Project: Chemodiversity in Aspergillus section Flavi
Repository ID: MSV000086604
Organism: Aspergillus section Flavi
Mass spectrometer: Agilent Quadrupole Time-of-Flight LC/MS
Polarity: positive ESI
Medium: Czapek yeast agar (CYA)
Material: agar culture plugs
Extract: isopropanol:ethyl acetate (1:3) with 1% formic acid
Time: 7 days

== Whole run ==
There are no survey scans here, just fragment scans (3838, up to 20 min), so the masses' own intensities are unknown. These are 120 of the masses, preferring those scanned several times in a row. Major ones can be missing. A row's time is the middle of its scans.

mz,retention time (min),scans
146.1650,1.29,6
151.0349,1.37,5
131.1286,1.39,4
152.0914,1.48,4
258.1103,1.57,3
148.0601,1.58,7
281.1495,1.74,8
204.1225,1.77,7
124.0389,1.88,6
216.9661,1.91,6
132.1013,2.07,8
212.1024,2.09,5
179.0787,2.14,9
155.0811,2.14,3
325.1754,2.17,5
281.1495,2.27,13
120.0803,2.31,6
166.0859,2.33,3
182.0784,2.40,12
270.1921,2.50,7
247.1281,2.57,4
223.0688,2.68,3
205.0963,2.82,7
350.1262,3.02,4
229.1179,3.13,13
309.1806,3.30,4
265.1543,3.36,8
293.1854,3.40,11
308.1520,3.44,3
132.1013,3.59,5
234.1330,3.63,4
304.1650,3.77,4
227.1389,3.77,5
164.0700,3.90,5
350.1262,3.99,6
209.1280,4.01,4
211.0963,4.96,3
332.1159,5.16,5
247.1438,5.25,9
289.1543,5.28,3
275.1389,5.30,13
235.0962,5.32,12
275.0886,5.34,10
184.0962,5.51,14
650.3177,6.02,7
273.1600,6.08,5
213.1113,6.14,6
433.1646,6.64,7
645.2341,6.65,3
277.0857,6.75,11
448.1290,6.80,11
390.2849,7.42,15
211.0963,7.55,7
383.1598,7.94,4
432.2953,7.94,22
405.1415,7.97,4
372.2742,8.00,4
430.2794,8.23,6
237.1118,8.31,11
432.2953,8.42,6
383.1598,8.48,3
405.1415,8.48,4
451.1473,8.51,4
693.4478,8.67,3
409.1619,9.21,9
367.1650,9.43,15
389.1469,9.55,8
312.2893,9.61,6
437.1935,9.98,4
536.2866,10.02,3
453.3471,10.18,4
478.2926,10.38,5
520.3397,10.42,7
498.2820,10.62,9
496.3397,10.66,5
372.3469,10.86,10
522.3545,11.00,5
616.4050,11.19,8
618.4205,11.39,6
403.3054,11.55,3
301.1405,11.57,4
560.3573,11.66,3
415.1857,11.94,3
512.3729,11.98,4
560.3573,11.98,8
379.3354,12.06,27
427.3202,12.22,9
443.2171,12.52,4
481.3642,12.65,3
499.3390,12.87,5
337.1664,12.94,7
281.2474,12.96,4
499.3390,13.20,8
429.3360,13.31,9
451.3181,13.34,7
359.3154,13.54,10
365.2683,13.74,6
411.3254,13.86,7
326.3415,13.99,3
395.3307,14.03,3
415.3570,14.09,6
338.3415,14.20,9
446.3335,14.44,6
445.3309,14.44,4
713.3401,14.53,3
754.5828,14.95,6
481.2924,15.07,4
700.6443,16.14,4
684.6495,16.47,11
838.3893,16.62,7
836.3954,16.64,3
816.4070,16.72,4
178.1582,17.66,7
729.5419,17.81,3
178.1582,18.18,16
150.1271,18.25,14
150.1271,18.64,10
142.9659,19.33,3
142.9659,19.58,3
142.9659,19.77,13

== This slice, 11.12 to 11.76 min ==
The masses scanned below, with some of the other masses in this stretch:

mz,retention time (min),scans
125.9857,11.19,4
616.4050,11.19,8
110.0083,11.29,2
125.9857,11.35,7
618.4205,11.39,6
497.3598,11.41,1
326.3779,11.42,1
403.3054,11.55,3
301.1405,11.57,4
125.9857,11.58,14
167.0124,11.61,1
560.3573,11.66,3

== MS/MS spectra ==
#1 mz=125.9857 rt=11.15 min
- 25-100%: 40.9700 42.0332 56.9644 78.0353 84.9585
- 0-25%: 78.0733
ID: Likely inorganic or metal-containing ion.

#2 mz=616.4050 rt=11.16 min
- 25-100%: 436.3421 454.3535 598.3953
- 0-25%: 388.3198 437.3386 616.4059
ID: Likely formula C32H57NO10 ([M+H]+, ion C32H58NO10+).
Annotated peaks: m/z 388.3198 C25H42NO2+; m/z 436.3421 C26H46NO4+; m/z 454.3535 C26H48NO5+; m/z 598.3953 C32H56NO9+ (loss of H2O); m/z 616.4059 precursor

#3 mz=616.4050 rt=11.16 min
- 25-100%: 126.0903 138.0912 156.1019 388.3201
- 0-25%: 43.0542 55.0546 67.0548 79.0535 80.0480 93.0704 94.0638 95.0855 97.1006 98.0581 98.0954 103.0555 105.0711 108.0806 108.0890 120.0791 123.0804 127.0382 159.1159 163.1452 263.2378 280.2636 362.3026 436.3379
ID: Likely formula C32H57NO10 ([M+H]+, ion C32H58NO10+). This scan alone may not settle the call.
Annotated peaks: m/z 43.0542 C3H7+; m/z 55.0546 C4H7+; m/z 67.0548 C5H7+; m/z 79.0535 C6H7+; m/z 93.0704 C7H9+; m/z 95.0855 C7H11+; m/z 97.1006 C7H13+; m/z 98.0954 C6H12N+; m/z 108.0806 C7H10N+; m/z 123.0804 C8H11O+; m/z 126.0903 C7H12NO+; m/z 127.0382 C6H7O3+; m/z 138.0912 C8H12NO+; m/z 156.1019 C8H14NO2+; m/z 159.1159 C12H15+; m/z 280.2636 C18H34NO+; m/z 362.3026 C23H40NO2+; m/z 388.3201 C25H42NO2+

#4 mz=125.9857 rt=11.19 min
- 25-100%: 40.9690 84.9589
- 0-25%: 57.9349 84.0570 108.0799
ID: Likely inorganic or metal-containing ion. This scan alone may not settle the call.

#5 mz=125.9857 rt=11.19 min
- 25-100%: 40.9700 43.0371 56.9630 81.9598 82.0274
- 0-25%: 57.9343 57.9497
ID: Likely inorganic or metal-containing ion.

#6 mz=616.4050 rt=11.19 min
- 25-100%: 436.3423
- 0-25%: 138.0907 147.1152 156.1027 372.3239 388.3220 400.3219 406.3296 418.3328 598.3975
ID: Likely formula C32H57NO10 ([M+H]+, ion C32H58NO10+). This scan alone may not settle the call.
Annotated peaks: m/z 138.0907 C8H12NO+; m/z 406.3296 C25H44NO3+; m/z 436.3423 C26H46NO4+

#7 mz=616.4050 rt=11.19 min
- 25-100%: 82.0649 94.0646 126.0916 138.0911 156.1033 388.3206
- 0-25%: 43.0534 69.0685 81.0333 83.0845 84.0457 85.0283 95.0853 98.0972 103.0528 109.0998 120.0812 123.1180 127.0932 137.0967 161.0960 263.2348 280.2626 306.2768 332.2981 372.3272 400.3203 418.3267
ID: Likely formula C32H57NO10 ([M+H]+, ion C32H58NO10+).
Annotated peaks: m/z 43.0534 C3H7+; m/z 81.0333 C5H5O+; m/z 82.0649 C5H8N+; m/z 83.0845 C6H11+; m/z 85.0283 C4H5O2+; m/z 94.0646 C6H8N+; m/z 95.0853 C7H11+; m/z 120.0812 C8H10N+; m/z 126.0916 C7H12NO+; m/z 138.0911 C8H12NO+; m/z 161.0960 C11H13O+; m/z 280.2626 C18H34NO+; m/z 306.2768 C20H36NO+; m/z 388.3206 C25H42NO2+

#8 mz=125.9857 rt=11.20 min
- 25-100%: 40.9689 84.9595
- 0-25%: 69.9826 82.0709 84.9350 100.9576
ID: Likely inorganic or metal-containing ion. This scan alone may not settle the call.

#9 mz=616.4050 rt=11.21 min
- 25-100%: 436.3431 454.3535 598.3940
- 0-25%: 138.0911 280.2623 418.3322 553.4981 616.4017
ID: Likely formula C32H57NO10 ([M+H]+, ion C32H58NO10+).

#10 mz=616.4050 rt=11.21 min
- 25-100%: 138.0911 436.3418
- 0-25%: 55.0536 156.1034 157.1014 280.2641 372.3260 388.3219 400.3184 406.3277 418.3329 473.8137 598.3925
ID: Likely formula C32H57NO10 ([M+H]+, ion C32H58NO10+).
Annotated peaks: m/z 138.0911 C8H12NO+; m/z 372.3260 C25H42NO+; m/z 436.3418 C26H46NO4+; m/z 598.3925 C32H56NO9+ (loss of H2O)

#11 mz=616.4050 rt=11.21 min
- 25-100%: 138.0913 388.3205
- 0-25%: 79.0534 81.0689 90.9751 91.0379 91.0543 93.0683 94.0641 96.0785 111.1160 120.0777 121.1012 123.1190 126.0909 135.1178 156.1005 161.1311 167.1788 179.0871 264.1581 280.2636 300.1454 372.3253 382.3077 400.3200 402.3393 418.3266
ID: Likely formula C32H57NO10 ([M+H]+, ion C32H58NO10+). This scan alone may not settle the call.
Annotated peaks: m/z 79.0534 C6H7+; m/z 81.0689 C6H9+; m/z 91.0379 C3H7O3+; m/z 91.0543 C7H7+; m/z 94.0641 C6H8N+; m/z 111.1160 C8H15+; m/z 121.1012 C9H13+; m/z 126.0909 C7H12NO+; m/z 138.0913 C8H12NO+; m/z 156.1005 C8H14NO2+; m/z 161.1311 C12H17+; m/z 167.1788 C12H23+; m/z 264.1581 C15H22NO3+; m/z 280.2636 C18H34NO+; m/z 372.3253 C25H42NO+; m/z 388.3205 C25H42NO2+

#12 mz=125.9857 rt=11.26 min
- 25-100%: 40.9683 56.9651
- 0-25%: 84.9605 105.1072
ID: Likely inorganic or metal-containing ion.

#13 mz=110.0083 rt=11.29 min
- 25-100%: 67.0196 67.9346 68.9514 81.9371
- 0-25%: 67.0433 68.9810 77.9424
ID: Likely inorganic or metal-containing ion.

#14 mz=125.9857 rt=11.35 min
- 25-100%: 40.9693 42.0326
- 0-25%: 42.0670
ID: Likely inorganic or metal-containing ion. This scan alone may not settle the call.

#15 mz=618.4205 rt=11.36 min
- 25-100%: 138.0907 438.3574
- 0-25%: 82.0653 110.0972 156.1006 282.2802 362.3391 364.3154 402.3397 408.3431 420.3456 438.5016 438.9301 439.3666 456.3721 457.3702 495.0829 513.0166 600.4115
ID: Likely the lipid HexCer 26:2;O4 (C32H59NO10, [M+H]+).
Annotated peaks: m/z 82.0653 C5H8N+; m/z 138.0907 C8H12NO+; m/z 156.1006 C8H14NO2+; m/z 362.3391 C24H44NO+; m/z 420.3456 C26H46NO3+; m/z 438.3574 C26H48NO4+; m/z 600.4115 C32H58NO9+ (loss of H2O)

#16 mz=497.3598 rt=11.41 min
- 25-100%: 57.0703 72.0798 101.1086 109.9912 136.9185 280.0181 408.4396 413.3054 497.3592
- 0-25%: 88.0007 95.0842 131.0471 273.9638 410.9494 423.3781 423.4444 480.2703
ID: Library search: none. No confident formula. Small ions: 72.0798 C4H10N+, 57.0703 C4H9+.

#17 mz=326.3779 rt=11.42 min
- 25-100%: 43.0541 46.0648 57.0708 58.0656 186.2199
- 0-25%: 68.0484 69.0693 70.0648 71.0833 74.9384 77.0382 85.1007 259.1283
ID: Likely Didecyl-dimethylammonium, CCCCCCCCCC[N+](C)(C)CCCCCCCCCC or a close isomer (C22H48N, [M]+). Likely class: Organonitrogen compounds.
Annotated peaks: m/z 43.0541 C3H7+; m/z 46.0648 C2H8N+; m/z 58.0656 C3H8N+; m/z 69.0693 C5H9+; m/z 85.1007 C6H13+

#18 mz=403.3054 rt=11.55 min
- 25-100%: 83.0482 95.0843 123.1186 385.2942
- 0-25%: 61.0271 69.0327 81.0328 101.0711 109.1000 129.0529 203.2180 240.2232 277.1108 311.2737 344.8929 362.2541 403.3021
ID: Tentatively Span 40, CCCCCCCCCCCCCCCC(=O)OCC(O)C1OCC(O)C1O or a related isomer (C22H42O6, [M+H]+).
Possible structures for C22H42O6 [M+H]+ (probability): Span 40, CCCCCCCCCCCCCCCC(=O)OCC(O)C1OCC(O)C1O, p=0.23; CC(C)CCCCCCCCCCCCC(=O)OC(CO)C1OCC(O)C1O, p=0.09; CCCCCCCCCCCCCCCC(=O)OC(CO)C1OCC(O)C1O, p=0.06; (3-carboxyoxy-2-hydroxypropyl) octadecanoate, CCCCCCCCCCCCCCCCCC(=O)OCC(O)COC(=O)O, p=0.05; [1-(2,3-dihydroxypropoxy)-1-oxopropan-2-yl] hexadecanoate, CCCCCCCCCCCCCCCC(=O)OC(C)C(=O)OCC(O)CO, p=0.04; not listed, p=0.53
Annotated peaks: m/z 69.0327 C4H5O+; m/z 81.0328 C5H5O+; m/z 83.0482 C5H7O+; m/z 95.0843 C7H11+; m/z 109.1000 C8H13+; m/z 385.2942 C22H41O5+ (loss of H2O); m/z 403.3021 precursor

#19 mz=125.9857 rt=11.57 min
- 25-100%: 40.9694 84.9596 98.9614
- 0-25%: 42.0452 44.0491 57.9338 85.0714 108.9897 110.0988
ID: Likely inorganic or metal-containing ion. This scan alone may not settle the call.

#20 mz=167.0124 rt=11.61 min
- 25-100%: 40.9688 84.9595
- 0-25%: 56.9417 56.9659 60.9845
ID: Likely inorganic or metal-containing ion.

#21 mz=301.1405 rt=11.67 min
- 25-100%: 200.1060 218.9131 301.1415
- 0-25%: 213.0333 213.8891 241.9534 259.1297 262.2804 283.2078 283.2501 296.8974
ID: Tentative composition C16H22NaO4+. This scan alone may not settle the call.

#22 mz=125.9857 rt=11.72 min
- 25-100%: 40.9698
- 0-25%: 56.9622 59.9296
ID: Likely inorganic or metal-containing ion. This scan alone may not settle the call.

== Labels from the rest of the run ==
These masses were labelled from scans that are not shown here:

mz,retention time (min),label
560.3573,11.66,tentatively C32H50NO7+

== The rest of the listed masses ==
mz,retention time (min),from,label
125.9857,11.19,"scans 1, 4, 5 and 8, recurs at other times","probably an inorganic or metal-containing ion (perhaps background, or a peak's tail)"
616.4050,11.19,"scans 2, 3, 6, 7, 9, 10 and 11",probably C32H57NO10 [M+H]+
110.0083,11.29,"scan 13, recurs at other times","probably an inorganic or metal-containing ion (perhaps background, or a peak's tail)"
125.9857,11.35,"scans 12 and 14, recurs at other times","probably an inorganic or metal-containing ion (perhaps background, or a peak's tail)"
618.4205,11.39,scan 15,"likely HexCer 26:2;O4, C32H59NO10 [M+H]+"
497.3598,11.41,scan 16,no label
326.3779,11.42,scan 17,"likely Didecyl-dimethylammonium or an isomer, C22H48N [M]+, usually a lab contaminant"
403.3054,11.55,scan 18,"tentatively Span 40 or an isomer, C22H42O6 [M+H]+, usually a lab contaminant"
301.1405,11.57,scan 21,tentatively C16H22NaO4+
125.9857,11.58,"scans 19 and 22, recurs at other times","probably an inorganic or metal-containing ion (perhaps background, or a peak's tail)"
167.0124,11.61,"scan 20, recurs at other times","probably an inorganic or metal-containing ion (perhaps background, or a peak's tail)"